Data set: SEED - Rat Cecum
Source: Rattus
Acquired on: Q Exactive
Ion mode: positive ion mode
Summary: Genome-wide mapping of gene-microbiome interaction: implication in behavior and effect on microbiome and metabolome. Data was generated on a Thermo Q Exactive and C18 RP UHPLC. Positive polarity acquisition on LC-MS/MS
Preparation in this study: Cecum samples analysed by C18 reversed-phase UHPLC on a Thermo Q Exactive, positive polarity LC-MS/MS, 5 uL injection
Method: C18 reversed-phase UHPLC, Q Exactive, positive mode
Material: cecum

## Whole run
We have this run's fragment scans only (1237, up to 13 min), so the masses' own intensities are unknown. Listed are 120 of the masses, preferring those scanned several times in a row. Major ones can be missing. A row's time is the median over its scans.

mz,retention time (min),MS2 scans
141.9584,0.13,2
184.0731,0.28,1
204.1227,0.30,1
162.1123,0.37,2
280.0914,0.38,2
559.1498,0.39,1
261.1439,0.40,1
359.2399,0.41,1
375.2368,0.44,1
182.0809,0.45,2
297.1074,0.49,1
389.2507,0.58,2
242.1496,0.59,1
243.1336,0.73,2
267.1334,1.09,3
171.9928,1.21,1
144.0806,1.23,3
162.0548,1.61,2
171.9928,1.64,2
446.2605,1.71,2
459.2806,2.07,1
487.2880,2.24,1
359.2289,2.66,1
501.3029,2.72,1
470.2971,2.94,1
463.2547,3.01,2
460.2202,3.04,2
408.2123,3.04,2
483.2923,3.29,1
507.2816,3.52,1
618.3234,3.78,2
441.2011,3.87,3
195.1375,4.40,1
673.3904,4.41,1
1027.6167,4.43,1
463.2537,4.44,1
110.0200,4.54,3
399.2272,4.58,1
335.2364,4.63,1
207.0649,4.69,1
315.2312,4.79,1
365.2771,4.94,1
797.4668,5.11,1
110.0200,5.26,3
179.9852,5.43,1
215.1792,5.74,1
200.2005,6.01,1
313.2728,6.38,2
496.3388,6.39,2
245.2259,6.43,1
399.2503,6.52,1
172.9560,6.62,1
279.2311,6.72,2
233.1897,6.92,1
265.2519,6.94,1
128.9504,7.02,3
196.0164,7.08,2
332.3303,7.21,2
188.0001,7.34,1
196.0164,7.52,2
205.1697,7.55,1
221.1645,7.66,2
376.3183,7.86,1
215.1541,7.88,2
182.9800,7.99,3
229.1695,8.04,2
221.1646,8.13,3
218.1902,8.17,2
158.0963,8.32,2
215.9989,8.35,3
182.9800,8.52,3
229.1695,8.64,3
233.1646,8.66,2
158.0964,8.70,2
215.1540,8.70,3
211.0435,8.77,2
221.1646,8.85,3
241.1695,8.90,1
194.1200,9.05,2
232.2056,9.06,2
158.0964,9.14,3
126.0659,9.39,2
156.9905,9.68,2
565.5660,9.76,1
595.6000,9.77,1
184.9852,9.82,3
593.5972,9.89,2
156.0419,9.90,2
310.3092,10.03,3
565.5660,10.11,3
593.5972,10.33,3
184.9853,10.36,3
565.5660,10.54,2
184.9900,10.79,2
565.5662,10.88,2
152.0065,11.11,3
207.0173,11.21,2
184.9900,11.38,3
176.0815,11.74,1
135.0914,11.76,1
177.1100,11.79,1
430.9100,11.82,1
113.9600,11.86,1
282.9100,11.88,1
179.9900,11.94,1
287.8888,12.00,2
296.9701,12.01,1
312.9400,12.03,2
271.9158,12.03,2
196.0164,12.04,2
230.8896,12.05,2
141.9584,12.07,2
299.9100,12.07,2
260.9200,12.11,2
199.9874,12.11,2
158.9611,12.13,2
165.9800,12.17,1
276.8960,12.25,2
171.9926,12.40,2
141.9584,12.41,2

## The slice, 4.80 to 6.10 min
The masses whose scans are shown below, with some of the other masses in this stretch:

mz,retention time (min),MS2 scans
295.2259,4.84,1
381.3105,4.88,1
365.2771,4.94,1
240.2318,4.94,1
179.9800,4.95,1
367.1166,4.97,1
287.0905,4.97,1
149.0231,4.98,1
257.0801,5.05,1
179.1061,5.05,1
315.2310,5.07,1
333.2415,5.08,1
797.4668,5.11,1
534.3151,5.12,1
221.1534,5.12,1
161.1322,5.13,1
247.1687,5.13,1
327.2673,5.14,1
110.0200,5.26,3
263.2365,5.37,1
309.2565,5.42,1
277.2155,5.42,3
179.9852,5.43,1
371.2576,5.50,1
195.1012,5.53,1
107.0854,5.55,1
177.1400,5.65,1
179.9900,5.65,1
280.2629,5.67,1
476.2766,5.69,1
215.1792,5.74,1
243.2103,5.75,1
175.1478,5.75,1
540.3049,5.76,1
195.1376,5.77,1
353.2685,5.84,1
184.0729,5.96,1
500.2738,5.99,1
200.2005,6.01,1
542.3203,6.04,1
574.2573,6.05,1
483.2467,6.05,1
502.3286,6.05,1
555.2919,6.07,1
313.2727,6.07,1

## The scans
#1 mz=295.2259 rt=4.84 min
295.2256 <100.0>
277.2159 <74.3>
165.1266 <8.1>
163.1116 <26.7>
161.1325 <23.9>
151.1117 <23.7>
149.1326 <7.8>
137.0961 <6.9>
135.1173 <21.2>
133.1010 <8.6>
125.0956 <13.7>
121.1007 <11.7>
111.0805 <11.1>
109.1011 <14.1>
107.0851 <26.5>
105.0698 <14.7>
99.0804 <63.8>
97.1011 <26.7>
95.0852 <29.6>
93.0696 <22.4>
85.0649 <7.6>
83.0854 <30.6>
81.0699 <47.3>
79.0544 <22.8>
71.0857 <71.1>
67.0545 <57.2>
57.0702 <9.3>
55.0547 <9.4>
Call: A weak lead: FA 18:3;O, C18H30O3, [M+H]+. Confidence 0.53.
Annotated peaks:
- 55.0547 C4H7+
- 57.0702 C4H9+
- 67.0545 C5H7+
- 71.0857 C5H11+
- 79.0544 C6H7+
- 81.0699 C6H9+
- 83.0854 C6H11+
- 85.0649 C5H9O+
- 93.0696 C7H9+
- 95.0852 C7H11+
- 97.1011 C7H13+
- 99.0804 C6H11O+
- 105.0698 C8H9+
- 107.0851 C8H11+
- 109.1011 C8H13+
- 111.0805 C7H11O+
- 121.1007 C9H13+
- 125.0956 C8H13O+
- 133.1010 C10H13+
- 135.1173 C10H15+
- 137.0961 C9H13O+
- 149.1326 C11H17+
- 151.1117 C10H15O+
- 161.1325 C12H17+
- 163.1116 C11H15O+
- 165.1266 C11H17O+
- 277.2159 C18H29O2+
- 295.2256 precursor

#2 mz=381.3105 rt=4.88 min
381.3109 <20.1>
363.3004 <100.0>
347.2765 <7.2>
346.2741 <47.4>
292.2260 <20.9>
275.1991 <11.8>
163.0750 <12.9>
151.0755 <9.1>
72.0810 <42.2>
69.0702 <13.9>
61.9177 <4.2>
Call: Likely formula C22H40N2O3 ([M+H]+, ion C22H41N2O3+). Confidence 0.93.
Annotated peaks:
- 69.0702 C5H9+
- 72.0810 C4H10N+
- 151.0755 C9H11O2+
- 163.0750 C10H11O2+
- 292.2260 C18H30NO2+
- 346.2741 C22H36NO2+
- 363.3004 C22H39N2O2+
- 381.3109 precursor

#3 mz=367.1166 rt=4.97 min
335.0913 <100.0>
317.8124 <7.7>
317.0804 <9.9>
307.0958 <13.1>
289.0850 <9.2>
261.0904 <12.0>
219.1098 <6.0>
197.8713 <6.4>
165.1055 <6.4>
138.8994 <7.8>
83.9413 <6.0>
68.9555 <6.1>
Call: The ion is C21H19O6+. Confidence 1.00.
Annotated peaks:
- 261.0904 C18H13O2+
- 289.0850 C19H13O3+
- 307.0958 C19H15O4+
- 317.0804 C20H13O4+
- 335.0913 C20H15O5+

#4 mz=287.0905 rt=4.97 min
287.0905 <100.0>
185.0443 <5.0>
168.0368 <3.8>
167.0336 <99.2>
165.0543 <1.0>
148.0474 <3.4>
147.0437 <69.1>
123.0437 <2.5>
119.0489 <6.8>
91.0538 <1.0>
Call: Sakuranetin, C16H14O5, [M+H]+, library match (level 2). SMILES COc1cc(O)c2c(c1)OC(c1ccc(O)cc1)CC2=O.
Annotated peaks:
- 91.0538 C7H7+ benzyl/tropylium
- 119.0489 C8H7O+
- 123.0437 C7H7O2+
- 147.0437 C9H7O2+
- 165.0543 C9H9O3+
- 167.0336 C8H7O4+
- 287.0905 precursor

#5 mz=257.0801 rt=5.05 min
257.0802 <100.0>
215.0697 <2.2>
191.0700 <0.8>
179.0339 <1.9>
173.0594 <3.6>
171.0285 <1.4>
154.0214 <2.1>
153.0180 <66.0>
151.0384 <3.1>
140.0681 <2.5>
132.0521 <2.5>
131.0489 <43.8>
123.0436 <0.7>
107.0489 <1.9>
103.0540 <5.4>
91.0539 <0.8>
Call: [M+H]+, C15H12O4, O=C1CC(c2ccccc2)Oc2cc(O)cc(O)c21, Pinocembrin [level 2].
Annotated peaks:
- 103.0540 C8H7+
- 107.0489 C7H7O+
- 131.0489 C9H7O+
- 151.0384 C8H7O3+
- 153.0180 C7H5O4+
- 173.0594 C11H9O2+
- 179.0339 C9H7O4+ (*C1CC(=O)c2c(O)cc(O)cc2O1)
- 191.0700 C11H11O3+
- 215.0697 C13H11O3+
- 257.0802 precursor

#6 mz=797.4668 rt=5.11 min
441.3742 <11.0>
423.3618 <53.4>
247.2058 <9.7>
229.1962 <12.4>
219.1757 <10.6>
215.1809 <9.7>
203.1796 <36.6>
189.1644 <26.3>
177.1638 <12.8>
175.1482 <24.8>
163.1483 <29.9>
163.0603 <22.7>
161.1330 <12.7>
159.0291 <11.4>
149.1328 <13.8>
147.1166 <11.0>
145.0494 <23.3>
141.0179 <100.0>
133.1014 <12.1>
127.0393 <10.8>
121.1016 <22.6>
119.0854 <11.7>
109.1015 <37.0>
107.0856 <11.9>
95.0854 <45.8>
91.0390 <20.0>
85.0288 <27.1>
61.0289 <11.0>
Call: [M+H]+ of C42H68O14; a weak lead is Soyasaponin III, CC1(C)CC(O)C2(C)CCC3(C)C(=CCC4C5(C)CCC(OC6OC(C(=O)O)C(O)C(O)C6OC6OC(CO)C(O)C(O)C6O)C(C)(CO)C5CCC43C)C2C1 or something close to it. Confidence 0.52.
Annotated peaks:
- 61.0289 C2H5O2+
- 85.0288 C4H5O2+
- 91.0390 C3H7O3+
- 95.0854 C7H11+
- 107.0856 C8H11+
- 109.1015 C8H13+
- 119.0854 C9H11+
- 121.1016 C9H13+
- 127.0393 C6H7O3+
- 133.1014 C10H13+
- 141.0179 C6H5O4+
- 145.0494 C6H9O4+
- 147.1166 C11H15+
- 149.1328 C11H17+
- 159.0291 C6H7O5+
- 161.1330 C12H17+
- 163.0603 C6H11O5+
- 163.1483 C12H19+
- 175.1482 C13H19+
- 177.1638 C13H21+
- 189.1644 C14H21+
- 203.1796 C15H23+
- 247.2058 C17H27O+
- 423.3618 C30H47O+
Possible structures for C42H68O14 [M+H]+ (probability):
- Soyasaponin III, CC1(C)CC(O)C2(C)CCC3(C)C(=CCC4C5(C)CCC(OC6OC(C(=O)O)C(O)C(O)C6OC6OC(CO)C(O)C(O)C6O)C(C)(CO)C5CCC43C)C2C1: 29%
- other: 71%

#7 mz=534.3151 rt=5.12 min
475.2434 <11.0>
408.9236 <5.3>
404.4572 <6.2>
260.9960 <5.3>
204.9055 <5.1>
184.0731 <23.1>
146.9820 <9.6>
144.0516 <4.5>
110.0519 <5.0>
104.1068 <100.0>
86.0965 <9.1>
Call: Likely the lipid PC 18:2 (C26H48NO8P, [M+H]+). Confidence 0.84.
Annotated peaks:
- 86.0965 C5H12N+
- 104.1068 C5H14NO+
- 184.0731 C5H15NO4P+
- 475.2434 C23H40O8P+

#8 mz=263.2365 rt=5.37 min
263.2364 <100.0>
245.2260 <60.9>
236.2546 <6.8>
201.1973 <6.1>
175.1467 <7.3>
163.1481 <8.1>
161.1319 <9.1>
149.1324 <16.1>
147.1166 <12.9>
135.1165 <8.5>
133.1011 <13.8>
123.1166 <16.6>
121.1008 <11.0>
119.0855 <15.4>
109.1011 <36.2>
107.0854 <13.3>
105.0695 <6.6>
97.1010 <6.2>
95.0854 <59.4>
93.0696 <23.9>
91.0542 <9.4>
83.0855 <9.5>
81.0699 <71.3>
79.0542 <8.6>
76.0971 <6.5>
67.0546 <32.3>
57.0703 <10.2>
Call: The ion is C18H31O+. Confidence 1.00.
Annotated peaks:
- 57.0703 C4H9+
- 67.0546 C5H7+
- 79.0542 C6H7+
- 81.0699 C6H9+
- 83.0855 C6H11+
- 91.0542 C7H7+
- 93.0696 C7H9+
- 95.0854 C7H11+
- 97.1010 C7H13+
- 105.0695 C8H9+
- 107.0854 C8H11+
- 109.1011 C8H13+
- 119.0855 C9H11+
- 121.1008 C9H13+
- 123.1166 C9H15+
- 133.1011 C10H13+
- 135.1165 C10H15+
- 147.1166 C11H15+
- 149.1324 C11H17+
- 161.1319 C12H17+
- 163.1481 C12H19+
- 245.2260 C18H29+
- 263.2364 precursor

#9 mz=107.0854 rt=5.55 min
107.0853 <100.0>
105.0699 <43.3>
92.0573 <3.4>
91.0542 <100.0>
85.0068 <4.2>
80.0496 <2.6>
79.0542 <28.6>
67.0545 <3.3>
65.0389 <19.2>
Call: The ion is C8H11+. May be an in-source fragment. Confidence 1.00.
Annotated peaks:
- 65.0389 C5H5+
- 79.0542 C6H7+
- 91.0542 C7H7+
- 107.0853 precursor

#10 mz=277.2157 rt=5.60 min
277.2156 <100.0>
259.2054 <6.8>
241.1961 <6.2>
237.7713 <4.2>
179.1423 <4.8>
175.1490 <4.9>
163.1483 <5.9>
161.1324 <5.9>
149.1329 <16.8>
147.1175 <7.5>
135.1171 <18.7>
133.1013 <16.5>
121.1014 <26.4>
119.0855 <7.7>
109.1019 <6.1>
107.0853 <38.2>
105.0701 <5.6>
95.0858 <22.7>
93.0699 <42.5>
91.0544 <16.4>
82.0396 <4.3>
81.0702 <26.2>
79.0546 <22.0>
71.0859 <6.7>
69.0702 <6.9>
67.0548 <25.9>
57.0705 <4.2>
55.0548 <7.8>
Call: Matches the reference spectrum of FA 18:3;O: C18H30O3, ion [M+H-H2O]+.
Annotated peaks:
- 55.0548 C4H7+
- 57.0705 C4H9+
- 67.0548 C5H7+
- 69.0702 C5H9+
- 79.0546 C6H7+
- 81.0702 C6H9+
- 91.0544 C7H7+
- 93.0699 C7H9+
- 95.0858 C7H11+
- 105.0701 C8H9+
- 107.0853 C8H11+
- 109.1019 C8H13+
- 119.0855 C9H11+
- 121.1014 C9H13+
- 133.1013 C10H13+
- 135.1171 C10H15+
- 147.1175 C11H15+
- 149.1329 C11H17+
- 161.1324 C12H17+
- 163.1483 C12H19+
- 259.2054 C18H27O+
- 277.2156 precursor

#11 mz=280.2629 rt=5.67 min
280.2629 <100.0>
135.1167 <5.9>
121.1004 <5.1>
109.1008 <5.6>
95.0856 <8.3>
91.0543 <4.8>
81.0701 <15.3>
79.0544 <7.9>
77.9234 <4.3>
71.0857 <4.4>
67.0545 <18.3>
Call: Best ion formula, uncertain: C18H34NO+. Confidence 0.77.
Annotated peaks:
- 67.0545 C5H7+
- 71.0857 C5H11+
- 79.0544 C6H7+
- 81.0701 C6H9+
- 91.0543 C7H7+
- 95.0856 C7H11+
- 109.1008 C8H13+
- 121.1004 C9H13+
- 135.1167 C10H15+
- 280.2629 precursor

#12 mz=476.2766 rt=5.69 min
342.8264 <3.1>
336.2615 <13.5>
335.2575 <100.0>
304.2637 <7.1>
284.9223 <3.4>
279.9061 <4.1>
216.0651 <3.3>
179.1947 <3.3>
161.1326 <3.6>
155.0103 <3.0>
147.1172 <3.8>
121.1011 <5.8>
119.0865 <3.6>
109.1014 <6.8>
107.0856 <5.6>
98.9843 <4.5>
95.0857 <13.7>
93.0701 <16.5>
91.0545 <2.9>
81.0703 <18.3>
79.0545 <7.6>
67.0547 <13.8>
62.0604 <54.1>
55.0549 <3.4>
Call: LPE 18:3, C23H42NO7P, [M+H]+; lysophosphatidylethanolamine by its class-specific fragments.
Annotated peaks:
- 62.0604 C2H8NO+
- 67.0547 C5H7+
- 79.0545 C6H7+
- 81.0703 C6H9+
- 93.0701 C7H9+
- 95.0857 C7H11+
- 98.9843 H4O4P+
- 107.0856 C8H11+
- 109.1014 C8H13+
- 121.1011 C9H13+
- 304.2637 C20H34NO+
- 335.2575 C21H35O3+

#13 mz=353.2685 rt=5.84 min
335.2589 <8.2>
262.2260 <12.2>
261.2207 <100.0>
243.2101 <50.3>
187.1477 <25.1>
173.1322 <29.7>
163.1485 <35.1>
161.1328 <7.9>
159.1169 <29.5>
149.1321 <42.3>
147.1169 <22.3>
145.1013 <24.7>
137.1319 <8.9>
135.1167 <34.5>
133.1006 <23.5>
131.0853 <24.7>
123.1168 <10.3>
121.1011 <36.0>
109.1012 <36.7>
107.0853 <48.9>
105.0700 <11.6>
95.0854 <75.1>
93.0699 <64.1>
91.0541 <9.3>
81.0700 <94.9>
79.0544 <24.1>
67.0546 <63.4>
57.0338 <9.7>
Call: Lipid MG 18:3 (C21H36O4, [M+H]+); chains and positions are not fixed. Confidence 0.93.
Annotated peaks:
- 57.0338 C3H5O+
- 67.0546 C5H7+
- 79.0544 C6H7+
- 81.0700 C6H9+
- 91.0541 C7H7+
- 93.0699 C7H9+
- 95.0854 C7H11+
- 105.0700 C8H9+
- 107.0853 C8H11+
- 109.1012 C8H13+
- 121.1011 C9H13+
- 123.1168 C9H15+
- 131.0853 C10H11+
- 133.1006 C10H13+
- 135.1167 C10H15+
- 137.1319 C10H17+
- 145.1013 C11H13+
- 147.1169 C11H15+
- 149.1321 C11H17+
- 159.1169 C12H15+
- 161.1328 C12H17+
- 163.1485 C12H19+
- 173.1322 C13H17+
- 187.1477 C14H19+
- 243.2101 C18H27+
- 261.2207 C18H29O+
- 335.2589 C21H35O3+

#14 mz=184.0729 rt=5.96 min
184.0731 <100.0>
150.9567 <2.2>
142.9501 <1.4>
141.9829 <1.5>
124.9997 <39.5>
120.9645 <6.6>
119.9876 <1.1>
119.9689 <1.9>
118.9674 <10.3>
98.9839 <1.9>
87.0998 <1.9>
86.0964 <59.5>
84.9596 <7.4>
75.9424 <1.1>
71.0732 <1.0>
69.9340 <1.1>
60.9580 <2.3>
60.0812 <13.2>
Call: The ion is C5H15NO4P+. Confidence 1.00.
Annotated peaks:
- 60.0812 C3H10N+
- 86.0964 C5H12N+
- 124.9997 C2H6O4P+
- 184.0731 precursor

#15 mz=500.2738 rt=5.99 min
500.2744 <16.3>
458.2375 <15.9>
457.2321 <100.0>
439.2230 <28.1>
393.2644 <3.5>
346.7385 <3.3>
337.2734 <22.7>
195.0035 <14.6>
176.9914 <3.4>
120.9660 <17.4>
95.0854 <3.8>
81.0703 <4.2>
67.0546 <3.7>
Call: A weak lead: LPE 18:2, C23H44NO7P, [M+Na]+. Confidence 0.52.
Annotated peaks:
- 81.0703 C6H9+
- 195.0035 C3H9NaO6P+
- 337.2734 C21H37O3+
- 439.2230 C21H37NaO6P+
- 457.2321 C21H39NaO7P+
- 500.2744 precursor

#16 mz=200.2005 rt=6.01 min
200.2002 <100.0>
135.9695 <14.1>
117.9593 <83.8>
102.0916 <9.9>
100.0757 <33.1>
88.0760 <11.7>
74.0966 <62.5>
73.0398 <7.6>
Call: Likely formula C12H25NO ([M+H]+, ion C12H26NO+). Confidence 0.96.
Annotated peaks:
- 74.0966 C4H12N+
- 88.0760 C4H10NO+
- 100.0757 C5H10NO+
- 102.0916 C5H12NO+
- 200.2002 precursor
Possible structures for C12H25NO [M+H]+ (probability):
- N,N-diethyloctanamide, CCCCCCCC(=O)N(CC)CC: 38%
- Dodecanamide, CCCCCCCCCCCC(N)=O: 7%
- other: 55%

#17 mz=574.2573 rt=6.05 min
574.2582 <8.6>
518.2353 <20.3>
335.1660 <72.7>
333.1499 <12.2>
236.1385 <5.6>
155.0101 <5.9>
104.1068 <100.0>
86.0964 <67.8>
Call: Small ions: 104.1068 C5H14NO+, 86.0964 C5H12N+. Often a marker: 104.1068 (choline), 86.0964 (leucine or isoleucine immonium); isomers are possible.

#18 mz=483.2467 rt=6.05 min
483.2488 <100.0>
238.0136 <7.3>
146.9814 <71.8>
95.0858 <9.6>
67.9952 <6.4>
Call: Best ion formula, uncertain: C23H41NaO7P+. This ion alone may not settle the call. Confidence 0.86.
Annotated peaks:
- 95.0858 C7H11+
- 146.9814 C2H5NaO4P+
- 483.2488 precursor

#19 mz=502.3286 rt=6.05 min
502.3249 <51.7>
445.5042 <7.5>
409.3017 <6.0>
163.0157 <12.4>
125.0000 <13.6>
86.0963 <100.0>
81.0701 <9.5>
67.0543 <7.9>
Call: Tentative formulas, best first: C26H49NO6P+, score 0.64. If right, neutral C26H48NO6P, [M+H]+. If C26H49NO6P+: fragments: 163.0157 C5H8O4P+, 125.0000 C2H6O4P+, 86.0963 C5H12N+, 81.0701 C6H9+, 67.0543 C5H7+.

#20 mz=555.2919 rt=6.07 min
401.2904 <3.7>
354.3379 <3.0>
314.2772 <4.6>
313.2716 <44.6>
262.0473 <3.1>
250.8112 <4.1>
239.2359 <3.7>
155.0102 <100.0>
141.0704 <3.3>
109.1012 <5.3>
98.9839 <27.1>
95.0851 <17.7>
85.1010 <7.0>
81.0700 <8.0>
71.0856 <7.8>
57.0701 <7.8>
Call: A weak lead: LPI 16:0, C25H49O12P, [M+H-H2O]+. Confidence 0.64.
Annotated peaks:
- 57.0701 C4H9+
- 71.0856 C5H11+
- 81.0700 C6H9+
- 85.1010 C6H13+
- 95.0851 C7H11+
- 98.9839 H4O4P+
- 109.1012 C8H13+
- 155.0102 C3H8O5P+

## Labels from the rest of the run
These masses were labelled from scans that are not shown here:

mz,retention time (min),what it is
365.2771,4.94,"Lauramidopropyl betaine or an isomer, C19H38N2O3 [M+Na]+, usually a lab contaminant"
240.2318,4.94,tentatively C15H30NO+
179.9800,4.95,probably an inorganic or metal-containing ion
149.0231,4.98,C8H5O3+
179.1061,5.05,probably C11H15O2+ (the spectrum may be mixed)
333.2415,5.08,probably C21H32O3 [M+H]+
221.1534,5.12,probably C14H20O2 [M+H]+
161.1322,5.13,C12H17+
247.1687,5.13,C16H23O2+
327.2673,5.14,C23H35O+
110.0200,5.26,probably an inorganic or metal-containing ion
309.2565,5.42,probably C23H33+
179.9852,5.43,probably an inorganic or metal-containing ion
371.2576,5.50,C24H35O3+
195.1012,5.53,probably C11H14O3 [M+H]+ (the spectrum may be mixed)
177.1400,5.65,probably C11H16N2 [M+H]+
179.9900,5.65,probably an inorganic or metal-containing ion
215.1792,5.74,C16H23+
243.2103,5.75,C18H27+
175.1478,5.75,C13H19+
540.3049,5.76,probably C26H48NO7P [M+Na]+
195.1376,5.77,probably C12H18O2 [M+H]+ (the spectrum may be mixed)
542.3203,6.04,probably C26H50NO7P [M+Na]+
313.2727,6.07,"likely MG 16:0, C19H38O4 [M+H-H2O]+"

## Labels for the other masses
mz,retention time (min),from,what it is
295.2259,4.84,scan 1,"tentatively FA 18:3;O, C18H30O3 [M+H]+"
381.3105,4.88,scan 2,probably C22H40N2O3 [M+H]+
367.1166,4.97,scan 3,C21H19O6+
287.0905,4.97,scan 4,"putatively Sakuranetin, C16H14O5 [M+H]+"
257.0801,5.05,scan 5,"putatively Pinocembrin, C15H12O4 [M+H]+"
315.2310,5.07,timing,probably [M+H-H2O]+ of the molecule that gives 333.2415 (C21H32O3)
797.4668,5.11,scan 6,"tentatively Soyasaponin III or an isomer, C42H68O14 [M+H]+"
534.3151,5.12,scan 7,"likely PC 18:2, C26H48NO8P [M+H]+"
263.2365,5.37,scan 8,C18H31O+
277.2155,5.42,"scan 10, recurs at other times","putatively FA 18:3;O, C18H30O3 [M+H-H2O]+ (perhaps background, or a peak's tail)"
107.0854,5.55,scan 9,C8H11+
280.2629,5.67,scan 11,tentatively C18H34NO+
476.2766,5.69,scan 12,"LPE 18:3, C23H42NO7P [M+H]+"
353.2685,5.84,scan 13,"MG 18:3, C21H36O4 [M+H]+"
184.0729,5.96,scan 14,C5H15NO4P+
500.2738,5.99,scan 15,"tentatively LPE 18:2, C23H44NO7P [M+Na]+"
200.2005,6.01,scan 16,probably C12H25NO [M+H]+
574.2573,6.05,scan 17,unassigned
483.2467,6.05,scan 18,tentatively C23H41NaO7P+
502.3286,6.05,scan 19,unassigned
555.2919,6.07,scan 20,"tentatively LPI 16:0, C25H49O12P [M+H-H2O]+"

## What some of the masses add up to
- At 5.08 min, 2 masses probably come from one molecule, C21H32O3: 333.2415 [M+H]+ and 315.2310 [M+H-H2O]+.